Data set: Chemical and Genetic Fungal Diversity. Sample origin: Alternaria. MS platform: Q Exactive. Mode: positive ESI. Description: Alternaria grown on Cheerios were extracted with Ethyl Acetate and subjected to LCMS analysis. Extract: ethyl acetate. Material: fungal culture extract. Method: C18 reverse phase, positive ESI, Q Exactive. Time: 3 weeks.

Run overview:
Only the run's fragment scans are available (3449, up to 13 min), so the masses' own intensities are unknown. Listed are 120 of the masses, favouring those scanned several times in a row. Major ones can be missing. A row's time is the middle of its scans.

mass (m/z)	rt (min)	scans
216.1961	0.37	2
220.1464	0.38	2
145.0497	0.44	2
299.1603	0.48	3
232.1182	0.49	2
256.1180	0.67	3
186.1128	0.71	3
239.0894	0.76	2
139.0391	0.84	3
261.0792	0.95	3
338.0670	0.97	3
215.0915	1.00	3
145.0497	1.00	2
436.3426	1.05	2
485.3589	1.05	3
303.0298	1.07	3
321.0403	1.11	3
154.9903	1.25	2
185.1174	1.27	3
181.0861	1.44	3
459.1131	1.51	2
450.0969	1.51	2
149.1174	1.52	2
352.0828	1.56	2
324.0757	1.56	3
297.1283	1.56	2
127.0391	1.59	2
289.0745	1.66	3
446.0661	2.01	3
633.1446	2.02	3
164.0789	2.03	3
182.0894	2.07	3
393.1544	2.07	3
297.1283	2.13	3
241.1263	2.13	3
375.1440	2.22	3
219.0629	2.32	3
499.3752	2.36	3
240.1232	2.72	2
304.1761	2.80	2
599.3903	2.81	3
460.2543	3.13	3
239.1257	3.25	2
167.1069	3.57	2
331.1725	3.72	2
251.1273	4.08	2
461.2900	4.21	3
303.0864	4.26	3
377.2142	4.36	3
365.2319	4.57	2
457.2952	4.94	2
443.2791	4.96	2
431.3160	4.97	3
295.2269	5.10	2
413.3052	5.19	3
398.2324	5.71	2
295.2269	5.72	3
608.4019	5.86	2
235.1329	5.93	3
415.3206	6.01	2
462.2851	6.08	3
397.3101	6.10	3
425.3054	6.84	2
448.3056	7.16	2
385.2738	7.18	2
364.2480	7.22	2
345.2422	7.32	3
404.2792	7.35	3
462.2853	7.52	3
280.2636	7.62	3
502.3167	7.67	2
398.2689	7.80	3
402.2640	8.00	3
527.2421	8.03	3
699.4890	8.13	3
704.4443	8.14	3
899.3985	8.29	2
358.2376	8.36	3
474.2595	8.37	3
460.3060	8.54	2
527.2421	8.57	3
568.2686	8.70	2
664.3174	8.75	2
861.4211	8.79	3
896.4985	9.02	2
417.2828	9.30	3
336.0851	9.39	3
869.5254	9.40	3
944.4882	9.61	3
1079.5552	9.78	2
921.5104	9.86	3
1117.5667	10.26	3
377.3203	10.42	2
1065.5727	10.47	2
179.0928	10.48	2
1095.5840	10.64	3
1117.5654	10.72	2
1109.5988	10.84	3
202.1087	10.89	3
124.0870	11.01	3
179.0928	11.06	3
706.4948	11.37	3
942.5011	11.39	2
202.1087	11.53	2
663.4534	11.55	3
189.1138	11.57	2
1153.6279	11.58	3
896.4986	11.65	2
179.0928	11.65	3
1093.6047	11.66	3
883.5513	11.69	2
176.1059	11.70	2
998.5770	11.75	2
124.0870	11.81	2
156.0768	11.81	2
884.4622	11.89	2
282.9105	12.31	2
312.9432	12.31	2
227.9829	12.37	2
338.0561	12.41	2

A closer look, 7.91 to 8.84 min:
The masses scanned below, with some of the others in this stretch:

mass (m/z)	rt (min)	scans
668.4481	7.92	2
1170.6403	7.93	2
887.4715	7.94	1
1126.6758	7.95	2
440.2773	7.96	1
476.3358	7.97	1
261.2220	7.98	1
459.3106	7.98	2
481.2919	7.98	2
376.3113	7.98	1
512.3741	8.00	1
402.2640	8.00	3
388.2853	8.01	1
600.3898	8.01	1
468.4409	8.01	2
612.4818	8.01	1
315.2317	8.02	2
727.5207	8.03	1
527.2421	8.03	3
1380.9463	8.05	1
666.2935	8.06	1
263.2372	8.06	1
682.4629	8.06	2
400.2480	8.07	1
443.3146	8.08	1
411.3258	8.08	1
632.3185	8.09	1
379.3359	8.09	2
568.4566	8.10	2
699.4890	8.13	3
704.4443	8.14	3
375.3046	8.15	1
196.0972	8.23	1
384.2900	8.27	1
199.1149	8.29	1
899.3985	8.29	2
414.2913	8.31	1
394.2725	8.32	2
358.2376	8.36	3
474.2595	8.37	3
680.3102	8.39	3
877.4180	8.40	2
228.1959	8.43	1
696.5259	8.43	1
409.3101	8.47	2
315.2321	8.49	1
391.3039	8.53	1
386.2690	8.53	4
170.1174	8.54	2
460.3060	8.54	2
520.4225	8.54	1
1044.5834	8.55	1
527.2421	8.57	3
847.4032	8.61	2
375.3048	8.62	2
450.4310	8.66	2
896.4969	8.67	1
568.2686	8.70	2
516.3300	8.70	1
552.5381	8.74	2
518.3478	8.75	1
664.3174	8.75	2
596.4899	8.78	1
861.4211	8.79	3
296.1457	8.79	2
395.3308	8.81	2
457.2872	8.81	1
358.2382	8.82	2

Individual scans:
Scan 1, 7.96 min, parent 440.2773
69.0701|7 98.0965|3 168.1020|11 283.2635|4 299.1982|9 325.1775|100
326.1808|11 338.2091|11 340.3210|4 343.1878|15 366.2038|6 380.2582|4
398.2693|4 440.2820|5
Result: By mass alone: 69.0701 C5H9+. Ranked ion formulas (unconfirmed): C20H43NO7P+, score 0.33.

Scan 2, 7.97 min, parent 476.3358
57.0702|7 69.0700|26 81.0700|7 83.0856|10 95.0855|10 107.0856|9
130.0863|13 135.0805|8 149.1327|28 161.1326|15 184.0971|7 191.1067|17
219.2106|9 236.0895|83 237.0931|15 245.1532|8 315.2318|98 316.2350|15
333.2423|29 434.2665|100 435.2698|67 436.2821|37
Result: C28H46NO5+; most likely C28H45NO5 as [M+H]+. No structure assigned.

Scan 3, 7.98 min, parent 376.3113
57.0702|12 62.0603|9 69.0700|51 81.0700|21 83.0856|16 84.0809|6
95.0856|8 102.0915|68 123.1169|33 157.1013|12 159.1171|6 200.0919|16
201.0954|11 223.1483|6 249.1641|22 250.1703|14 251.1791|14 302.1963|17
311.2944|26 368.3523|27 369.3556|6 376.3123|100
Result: By mass alone: 159.1171 C12H15+, 157.1013 C12H13+, 123.1169 C9H15+, 102.0915 C5H12NO+, 95.0856 C7H11+, 84.0809 C5H10N+, 83.0856 C6H11+, 81.0700 C6H9+, 69.0700 C5H9+, 62.0603 C2H8NO+, 57.0702 C4H9+.

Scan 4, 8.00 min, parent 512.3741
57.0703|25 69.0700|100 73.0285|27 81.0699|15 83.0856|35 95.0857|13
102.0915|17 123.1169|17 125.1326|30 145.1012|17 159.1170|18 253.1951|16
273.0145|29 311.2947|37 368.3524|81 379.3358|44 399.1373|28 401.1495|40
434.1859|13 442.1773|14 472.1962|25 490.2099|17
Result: Ion formula probably C32H50NO4+. This scan alone may not settle the call.
Possible structures for C32H49NO4 [M+H]+ (probability):
1-(ergostan-3beta-yl)-aspartate, CC(C)C(C)C=CC(C)C1CCC2C3=CC=C4CC(OC(=O)C(N)CC(=O)O)CCC4(C)C3CCC21C 22%
none of these 78%
Annotated peaks:
379.3358: C28H43+
311.2947: C20H39O2+
253.1951: C19H25+
159.1170: C12H15+
145.1012: C11H13+
125.1326: C9H17+
123.1169: C9H15+
102.0915: C5H12NO+
95.0857: C7H11+
83.0856: C6H11+
81.0699: C6H9+
73.0285: C3H5O2+
69.0700: C5H9+
57.0703: C4H9+

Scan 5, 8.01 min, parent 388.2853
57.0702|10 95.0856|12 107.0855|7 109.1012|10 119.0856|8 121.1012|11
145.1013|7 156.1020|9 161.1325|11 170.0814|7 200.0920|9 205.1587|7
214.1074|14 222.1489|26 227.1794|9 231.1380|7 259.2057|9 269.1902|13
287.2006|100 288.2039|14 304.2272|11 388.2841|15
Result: Ranked ion formulas (unconfirmed): C24H38NO3+, score 0.53. If right, neutral C24H37NO3, [M+H]+. If C24H38NO3+: assigned ions: 304.2272 C19H30NO2+, 287.2006 C19H27O2+, 269.1902 C19H25O+, 259.2057 C18H27O+, 231.1380 C15H19O2+, 227.1794 C17H23+, 222.1489 C13H20NO2+, 205.1587 C14H21O+, 170.0814 C8H12NO3+, 161.1325 C12H17+, 156.1020 C8H14NO2+, 145.1013 C11H13+, 121.1012 C9H13+, 119.0856 C9H11+, 109.1012 C8H13+, 107.0855 C8H11+, 95.0856 C7H11+, 57.0702 C4H9+.

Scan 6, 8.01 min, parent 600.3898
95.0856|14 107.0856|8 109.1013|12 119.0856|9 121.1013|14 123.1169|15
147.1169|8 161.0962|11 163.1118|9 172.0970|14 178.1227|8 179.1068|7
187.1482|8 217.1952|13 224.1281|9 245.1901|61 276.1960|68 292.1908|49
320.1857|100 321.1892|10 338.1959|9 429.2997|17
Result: Ion formula probably C35H54NO7+.
Annotated peaks:
429.2997: C27H41O4+
338.1959: C18H28NO5+
320.1857: C18H26NO4+
292.1908: C17H26NO3+
276.1960: C17H26NO2+
245.1901: C17H25O+
224.1281: C12H18NO3+
217.1952: C16H25+
187.1482: C14H19+
179.1068: C11H15O2+
178.1227: C11H16NO+
172.0970: C8H14NO3+
163.1118: C11H15O+
161.0962: C11H13O+
147.1169: C11H15+
123.1169: C9H15+
121.1013: C9H13+
119.0856: C9H11+
109.1013: C8H13+
107.0856: C8H11+
95.0856: C7H11+

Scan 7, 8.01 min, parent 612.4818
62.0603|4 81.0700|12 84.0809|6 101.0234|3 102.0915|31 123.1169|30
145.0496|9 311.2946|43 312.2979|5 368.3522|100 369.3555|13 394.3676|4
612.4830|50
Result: Ion formula probably C35H66NO7+.
Possible structures for C35H65NO7 [M+H]+ (probability):
CCCCCCCCCCCCCCCCCC(=O)OCCN1C(C)(C)CC(OC(=O)CCC(=O)OCCO)CC1(C)C (in silico) 20%
none of these 80%
Annotated peaks:
612.4830: precursor
394.3676: C25H48NO2+
368.3522: C23H46NO2+
311.2946: C20H39O2+
145.0496: C6H9O4+
123.1169: C9H15+
102.0915: C5H12NO+
84.0809: C5H10N+
81.0700: C6H9+
62.0603: C2H8NO+

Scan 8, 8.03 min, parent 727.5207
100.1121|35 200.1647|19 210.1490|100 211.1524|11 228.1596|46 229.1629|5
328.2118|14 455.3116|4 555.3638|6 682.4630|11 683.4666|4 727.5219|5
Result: Ion formula probably C38H71N4O9+.
Annotated peaks:
727.5219: precursor
682.4630: C36H64N3O9+
555.3638: C29H51N2O8+
328.2118: C17H30NO5+
228.1596: C12H22NO3+
210.1490: C12H20NO2+
200.1647: C11H22NO2+
100.1121: C6H14N+

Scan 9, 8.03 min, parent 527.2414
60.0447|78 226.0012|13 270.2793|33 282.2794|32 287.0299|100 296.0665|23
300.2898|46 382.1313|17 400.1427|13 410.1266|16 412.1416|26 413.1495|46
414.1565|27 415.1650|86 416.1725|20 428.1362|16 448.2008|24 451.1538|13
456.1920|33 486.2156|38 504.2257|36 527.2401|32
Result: By mass alone: 60.0447 C2H6NO+.

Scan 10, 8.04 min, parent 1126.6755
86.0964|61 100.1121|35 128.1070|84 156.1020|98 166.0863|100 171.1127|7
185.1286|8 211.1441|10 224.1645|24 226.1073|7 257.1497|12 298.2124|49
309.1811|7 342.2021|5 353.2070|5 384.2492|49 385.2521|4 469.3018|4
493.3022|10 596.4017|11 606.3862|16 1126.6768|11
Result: [M+H]+ of C57H91N9O14; a weak lead is SDZ 90-215, CCC(C)C1C(=O)N(C)C(C(C)CC)C(=O)NCC(=O)N(C)C(C(C)C)C(=O)NC(Cc2ccc(OC)cc2)C(=O)OC(C)C(=O)N2CCCCC2C(=O)N(C)C(C(C)C)C(=O)NC(C(C)C)C(=O)N(C)C(CC(=O)O)C(=O)N1C or something close to it. Class: Peptidomimetics.
Possible structures for C57H91N9O14 [M+H]+ (probability):
SDZ 90-215, CCC(C)C1C(=O)N(C)C(C(C)CC)C(=O)NCC(=O)N(C)C(C(C)C)C(=O)NC(Cc2ccc(OC)cc2)C(=O)OC(C)C(=O)N2CCCCC2C(=O)N(C)C(C(C)C)C(=O)NC(C(C)C)C(=O)N(C)C(CC(=O)O)C(=O)N1C 39%
none of these 61%
Annotated peaks:
1126.6768: precursor
384.2492: C19H34N3O5+
353.2070: C18H29N2O5+
342.2021: C16H28N3O5+
309.1811: C16H25N2O4+
298.2124: C15H28N3O3+
257.1497: C12H21N2O4+
226.1073: C11H16NO4+
224.1645: C13H22NO2+
211.1441: C11H19N2O2+
185.1286: C9H17N2O2+
171.1127: C8H15N2O2+
166.0863: C9H12NO2+
156.1020: C8H14NO2+
128.1070: C7H14NO+
100.1121: C6H14N+
86.0964: C5H12N+

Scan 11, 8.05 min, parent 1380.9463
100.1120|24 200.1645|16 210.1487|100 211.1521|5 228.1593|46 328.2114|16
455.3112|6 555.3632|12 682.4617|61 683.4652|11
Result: [2M+NH4]+ of C36H63N3O9; a weak lead is Enniatin A, CCC(C)C1C(=O)OC(C(C)C)C(=O)N(C)C(C(C)CC)C(=O)OC(C(C)C)C(=O)N(C)C(C(C)CC)C(=O)OC(C(C)C)C(=O)N1C or something close to it. Class: Peptidomimetics. Another ion of the same compound would help confirm this.
Annotated peaks:
455.3112: C24H43N2O6+
328.2114: C17H30NO5+
228.1593: C12H22NO3+
210.1487: C12H20NO2+
200.1645: C11H22NO2+
100.1120: C6H14N+

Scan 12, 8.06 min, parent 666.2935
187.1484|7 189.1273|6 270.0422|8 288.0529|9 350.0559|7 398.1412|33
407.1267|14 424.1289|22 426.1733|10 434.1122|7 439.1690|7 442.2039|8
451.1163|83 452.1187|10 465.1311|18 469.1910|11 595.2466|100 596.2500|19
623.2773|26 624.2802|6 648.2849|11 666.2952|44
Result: Unknown.

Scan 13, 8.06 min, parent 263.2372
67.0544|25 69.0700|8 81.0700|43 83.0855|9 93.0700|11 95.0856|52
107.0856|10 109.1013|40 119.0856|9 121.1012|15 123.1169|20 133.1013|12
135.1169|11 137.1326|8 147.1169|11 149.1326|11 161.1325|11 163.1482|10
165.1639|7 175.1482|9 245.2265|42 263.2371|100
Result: Composition C18H31O+; not identified further. Class: Fatty Acyls.
Annotated peaks:
263.2371: precursor
245.2265: C18H29+
175.1482: C13H19+
165.1639: C12H21+
163.1482: C12H19+
161.1325: C12H17+
149.1326: C11H17+
147.1169: C11H15+
137.1326: C10H17+
135.1169: C10H15+
133.1013: C10H13+
123.1169: C9H15+
121.1012: C9H13+
119.0856: C9H11+
109.1013: C8H13+
107.0856: C8H11+
95.0856: C7H11+
93.0700: C7H9+
83.0855: C6H11+
81.0700: C6H9+
69.0700: C5H9+
67.0544: C5H7+

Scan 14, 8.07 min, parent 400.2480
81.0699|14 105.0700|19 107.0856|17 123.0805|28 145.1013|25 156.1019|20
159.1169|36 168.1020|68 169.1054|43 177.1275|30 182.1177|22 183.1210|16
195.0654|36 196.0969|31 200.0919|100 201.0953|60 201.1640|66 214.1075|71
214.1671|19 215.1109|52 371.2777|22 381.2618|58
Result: C24H34NO4+; most likely C24H33NO4 as [M+H]+. No structure assigned. This scan alone may not settle the call.
Possible structures for C24H33NO4 [M+H]+ (probability):
CC=CC=CC1C=CC2CC(C)CCC2C1(C)C(=O)C1C(=O)NC(C(C)O)C1=O 26%
CC=CC=CC1C=CC2CC(C)CCC2C1(C)C(O)=C1C(=O)C(CO)N(C)C1=O 18%
none of these 56%
Annotated peaks:
214.1075: C10H16NO4+
201.1640: C15H21+
200.0919: C9H14NO4+
196.0969: C10H14NO3+
195.0654: C10H11O4+
182.1177: C10H16NO2+
177.1275: C12H17O+
168.1020: C9H14NO2+
159.1169: C12H15+
156.1019: C8H14NO2+
145.1013: C11H13+
123.0805: C8H11O+
107.0856: C8H11+
105.0700: C8H9+
81.0699: C6H9+

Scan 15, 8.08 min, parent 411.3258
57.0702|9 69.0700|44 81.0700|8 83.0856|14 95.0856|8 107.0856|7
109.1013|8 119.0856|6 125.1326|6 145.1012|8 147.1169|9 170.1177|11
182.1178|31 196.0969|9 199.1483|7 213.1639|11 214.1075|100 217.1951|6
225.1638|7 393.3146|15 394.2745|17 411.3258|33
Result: Composition C28H43O2+; not identified further. This scan alone may not settle the call. Some main peaks are unassigned, so the spectrum may be mixed.

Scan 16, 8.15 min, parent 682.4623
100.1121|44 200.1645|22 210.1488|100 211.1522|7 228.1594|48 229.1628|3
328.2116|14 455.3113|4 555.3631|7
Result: Appears at about the same time as scan 11, and the two masses fit one molecule, C36H63N3O9, as [2M+NH4]+ there and [M+H]+ here. Putatively Enniatin A (C36H63N3O9, [M+H]+): CCC(C)C1C(=O)OC(C(C)C)C(=O)N(C)C(C(C)CC)C(=O)OC(C(C)C)C(=O)N(C)C(C(C)CC)C(=O)OC(C(C)C)C(=O)N1C A positional isomer or stereoisomer could give the same spectrum. Belongs to Organic acids and derivatives > Peptidomimetics.
Annotated peaks:
555.3631: C29H51N2O8+
455.3113: C24H43N2O6+
328.2116: C17H30NO5+
228.1594: C12H22NO3+
210.1488: C12H20NO2+
200.1645: C11H22NO2+
100.1121: C6H14N+

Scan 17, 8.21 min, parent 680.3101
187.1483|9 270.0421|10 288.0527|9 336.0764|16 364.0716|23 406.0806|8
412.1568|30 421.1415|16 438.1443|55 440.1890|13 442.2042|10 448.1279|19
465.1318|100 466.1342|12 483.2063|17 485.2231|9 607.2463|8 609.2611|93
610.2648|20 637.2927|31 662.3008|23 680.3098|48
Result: Precursor ion composition C35H43FN5O8+; no structure assigned.
Annotated peaks:
680.3098: precursor
662.3008: C35H41FN5O7+
609.2611: C33H38FN2O8+
607.2463: C33H36FN2O8+
483.2063: C33H27N2O2+
465.1318: C24H20FN3O6+•
440.1890: C26H23FN5O+
438.1443: C20H23FN2O8+•
421.1415: C20H22FN2O7+
406.0806: C16H13FN5O7+
187.1483: C14H19+

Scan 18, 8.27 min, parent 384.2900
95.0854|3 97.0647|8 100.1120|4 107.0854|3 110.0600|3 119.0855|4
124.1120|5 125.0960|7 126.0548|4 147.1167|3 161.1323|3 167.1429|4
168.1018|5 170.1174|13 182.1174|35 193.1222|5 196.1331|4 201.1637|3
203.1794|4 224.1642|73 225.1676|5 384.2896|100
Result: Formula only (level 4): ion C25H38NO2+; adduct uncertain.
Annotated peaks:
384.2896: precursor
224.1642: C13H22NO2+
203.1794: C15H23+
196.1331: C11H18NO2+
193.1222: C12H17O2+
182.1174: C10H16NO2+
170.1174: C9H16NO2+
168.1018: C9H14NO2+
167.1429: C11H19O+
161.1323: C12H17+
126.0548: C6H8NO2+
125.0960: C8H13O+
124.1120: C8H14N+
119.0855: C9H11+
100.1120: C6H14N+
97.0647: C6H9O+
95.0854: C7H11+

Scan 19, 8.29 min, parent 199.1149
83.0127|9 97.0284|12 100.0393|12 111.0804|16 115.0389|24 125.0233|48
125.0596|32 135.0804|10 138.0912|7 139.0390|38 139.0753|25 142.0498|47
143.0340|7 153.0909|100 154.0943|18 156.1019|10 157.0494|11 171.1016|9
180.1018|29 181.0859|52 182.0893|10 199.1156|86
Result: By mass alone: 111.0804 C7H11O+.

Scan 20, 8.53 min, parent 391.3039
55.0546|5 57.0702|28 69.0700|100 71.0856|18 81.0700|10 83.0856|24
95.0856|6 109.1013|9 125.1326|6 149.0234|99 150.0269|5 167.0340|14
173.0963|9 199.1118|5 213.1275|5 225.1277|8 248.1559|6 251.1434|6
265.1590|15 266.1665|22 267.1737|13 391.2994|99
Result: By mass alone: 125.1326 C9H17+, 109.1013 C8H13+, 95.0856 C7H11+, 83.0856 C6H11+, 81.0700 C6H9+, 71.0856 C5H11+, 69.0700 C5H9+, 57.0702 C4H9+, 55.0546 C4H7+.

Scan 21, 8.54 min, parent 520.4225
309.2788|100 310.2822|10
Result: C28H58NO7+; most likely C28H54O7 as [M+NH4]+. No structure assigned. Some main peaks are unassigned, so the spectrum may be mixed.

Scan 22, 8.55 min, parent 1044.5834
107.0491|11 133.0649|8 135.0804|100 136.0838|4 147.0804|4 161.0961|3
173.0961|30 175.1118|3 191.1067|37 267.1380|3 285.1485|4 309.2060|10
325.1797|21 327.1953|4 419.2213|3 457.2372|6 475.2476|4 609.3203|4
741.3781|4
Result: C63H82NO12+; most likely C63H78O12 as [M+NH4]+. No structure assigned.
Annotated peaks:
457.2372: C30H33O4+
325.1797: C21H25O3+
309.2060: C18H29O4+
191.1067: C12H15O2+
173.0961: C12H13O+
147.0804: C10H11O+
135.0804: C9H11O+
133.0649: C9H9O+
107.0491: C7H7O+

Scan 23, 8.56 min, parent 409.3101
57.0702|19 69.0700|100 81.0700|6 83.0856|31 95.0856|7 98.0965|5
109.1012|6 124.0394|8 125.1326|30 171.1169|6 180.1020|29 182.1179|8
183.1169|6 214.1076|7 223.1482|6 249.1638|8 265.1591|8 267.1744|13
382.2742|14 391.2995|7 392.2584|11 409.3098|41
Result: Composition C28H41O2+; not identified further. This scan alone may not settle the call.
Annotated peaks:
409.3098: precursor
391.2995: C28H39O+
267.1744: C19H23O+
265.1591: C19H21O+
249.1638: C19H21+
223.1482: C17H19+
183.1169: C14H15+
171.1169: C13H15+
125.1326: C9H17+
109.1012: C8H13+
95.0856: C7H11+
83.0856: C6H11+
81.0700: C6H9+
69.0700: C5H9+
57.0702: C4H9+

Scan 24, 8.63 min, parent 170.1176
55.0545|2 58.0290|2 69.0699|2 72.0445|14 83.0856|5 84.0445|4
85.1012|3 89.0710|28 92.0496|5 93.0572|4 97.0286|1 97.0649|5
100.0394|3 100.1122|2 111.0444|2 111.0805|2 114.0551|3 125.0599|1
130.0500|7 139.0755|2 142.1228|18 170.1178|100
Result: C9H16NO2+; most likely C9H15NO2 as [M+H]+. No structure assigned.
Annotated peaks:
170.1178: precursor
142.1228: C8H16NO+
139.0755: C8H11O2+
125.0599: C7H9O2+
114.0551: C5H8NO2+
111.0805: C7H11O+
111.0444: C6H7O2+
100.1122: C6H14N+
100.0394: C4H6NO2+
97.0649: C6H9O+
97.0286: C5H5O2+
93.0572: C6H7N+•
92.0496: C6H6N+
85.1012: C6H13+
84.0445: C4H6NO+
83.0856: C6H11+
72.0445: C3H6NO+
69.0699: C5H9+
58.0290: C2H4NO+
55.0545: C4H7+

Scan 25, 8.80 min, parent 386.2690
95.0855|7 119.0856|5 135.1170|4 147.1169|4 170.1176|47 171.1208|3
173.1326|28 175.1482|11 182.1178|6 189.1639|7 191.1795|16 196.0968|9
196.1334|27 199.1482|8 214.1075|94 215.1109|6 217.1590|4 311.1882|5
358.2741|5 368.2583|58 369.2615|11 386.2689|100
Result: C24H36NO3+; most likely C24H35NO3 as [M+H]+. No structure assigned.
Annotated peaks:
386.2689: precursor
368.2583: C24H34NO2+
358.2741: C23H36NO2+
217.1590: C15H21O+
199.1482: C15H19+
196.1334: C11H18NO2+
196.0968: C10H14NO3+
191.1795: C14H23+
189.1639: C14H21+
182.1178: C10H16NO2+
175.1482: C13H19+
173.1326: C13H17+
170.1176: C9H16NO2+
147.1169: C11H15+
135.1170: C10H15+
119.0856: C9H11+
95.0855: C7H11+

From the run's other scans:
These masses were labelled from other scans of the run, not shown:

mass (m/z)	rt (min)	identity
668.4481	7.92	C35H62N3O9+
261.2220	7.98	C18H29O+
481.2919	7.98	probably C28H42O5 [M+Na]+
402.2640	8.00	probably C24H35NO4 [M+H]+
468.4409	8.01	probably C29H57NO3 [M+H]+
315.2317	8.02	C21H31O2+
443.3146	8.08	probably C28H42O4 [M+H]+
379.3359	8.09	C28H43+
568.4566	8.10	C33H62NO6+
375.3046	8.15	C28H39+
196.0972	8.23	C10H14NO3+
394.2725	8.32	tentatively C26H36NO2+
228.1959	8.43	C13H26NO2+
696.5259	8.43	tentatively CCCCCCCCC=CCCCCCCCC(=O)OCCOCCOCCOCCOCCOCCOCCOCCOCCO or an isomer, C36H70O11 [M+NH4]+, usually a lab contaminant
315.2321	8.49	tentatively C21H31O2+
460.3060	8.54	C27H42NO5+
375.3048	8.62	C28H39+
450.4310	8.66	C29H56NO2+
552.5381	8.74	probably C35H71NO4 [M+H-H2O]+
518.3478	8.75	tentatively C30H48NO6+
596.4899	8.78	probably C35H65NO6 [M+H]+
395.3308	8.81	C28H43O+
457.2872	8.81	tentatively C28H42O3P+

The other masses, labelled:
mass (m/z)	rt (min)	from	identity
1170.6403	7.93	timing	probably [M+2Na-H]+ of the molecule that gives 1126.6758 (tentatively SDZ 90-215 or an isomer)
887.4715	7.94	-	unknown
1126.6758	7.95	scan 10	tentatively SDZ 90-215 or an isomer, C57H91N9O14 [M+H]+
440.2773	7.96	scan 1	unknown
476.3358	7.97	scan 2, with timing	probably [M+NH4]+ of the molecule that gives 481.2919 (C28H42O5)
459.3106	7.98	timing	probably [M+H]+ of the molecule that gives 481.2919 (C28H42O5)
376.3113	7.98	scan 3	unknown
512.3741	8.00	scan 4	tentatively C32H50NO4+
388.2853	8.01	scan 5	unknown
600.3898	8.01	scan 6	tentatively C35H54NO7+
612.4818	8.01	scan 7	tentatively C35H66NO7+
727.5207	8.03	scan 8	tentatively C38H71N4O9+
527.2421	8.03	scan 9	unknown
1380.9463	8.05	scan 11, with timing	probably [2M+NH4]+ of the molecule that gives 682.4629 (putatively Enniatin A or an isomer)
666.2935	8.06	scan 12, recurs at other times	unknown (perhaps background, or a peak's tail)
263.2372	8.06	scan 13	C18H31O+
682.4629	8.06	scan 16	putatively Enniatin A or an isomer, C36H63N3O9 [M+H]+
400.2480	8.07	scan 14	probably C24H33NO4 [M+H]+
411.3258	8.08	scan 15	probably C28H43O2+ (the spectrum may be mixed)
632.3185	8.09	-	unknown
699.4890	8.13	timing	probably [M+NH4]+ of the molecule that gives 682.4629 (putatively Enniatin A or an isomer)
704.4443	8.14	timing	probably [M+Na]+ of the molecule that gives 682.4629 (putatively Enniatin A or an isomer)
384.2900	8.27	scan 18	C25H38NO2+
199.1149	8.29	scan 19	unknown
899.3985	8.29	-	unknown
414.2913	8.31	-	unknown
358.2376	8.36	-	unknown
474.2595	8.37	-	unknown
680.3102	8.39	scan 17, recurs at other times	C35H43FN5O8+ (perhaps background, or a peak's tail)
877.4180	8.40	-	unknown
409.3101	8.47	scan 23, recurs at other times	probably C28H41O2+ (perhaps background, or a peak's tail)
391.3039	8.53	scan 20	unknown
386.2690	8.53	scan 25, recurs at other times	probably C24H35NO3 [M+H]+ (perhaps background, or a peak's tail)
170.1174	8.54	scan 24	probably C9H15NO2 [M+H]+
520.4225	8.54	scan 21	probably C28H54O7 [M+NH4]+ (the spectrum may be mixed)
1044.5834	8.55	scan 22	probably C63H78O12 [M+NH4]+
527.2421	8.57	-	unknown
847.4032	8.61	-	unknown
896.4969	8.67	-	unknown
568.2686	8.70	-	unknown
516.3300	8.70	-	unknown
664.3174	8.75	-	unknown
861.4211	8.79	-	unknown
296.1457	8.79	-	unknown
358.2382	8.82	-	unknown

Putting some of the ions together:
- At 7.95 min, 2 masses probably come from one molecule, tentatively SDZ 90-215 or an isomer (C57H91N9O14): 1126.6758 [M+H]+ and 1170.6403 [M+2Na-H]+.
- At 7.98 min, 3 masses probably come from one molecule, C28H42O5: 481.2919 [M+Na]+, 459.3106 [M+H]+ and 476.3358 [M+NH4]+.
- At 8.06 min, 4 masses probably come from one molecule, putatively Enniatin A or an isomer (C36H63N3O9): 682.4629 [M+H]+, 704.4443 [M+Na]+, 699.4890 [M+NH4]+ and 1380.9463 [2M+NH4]+.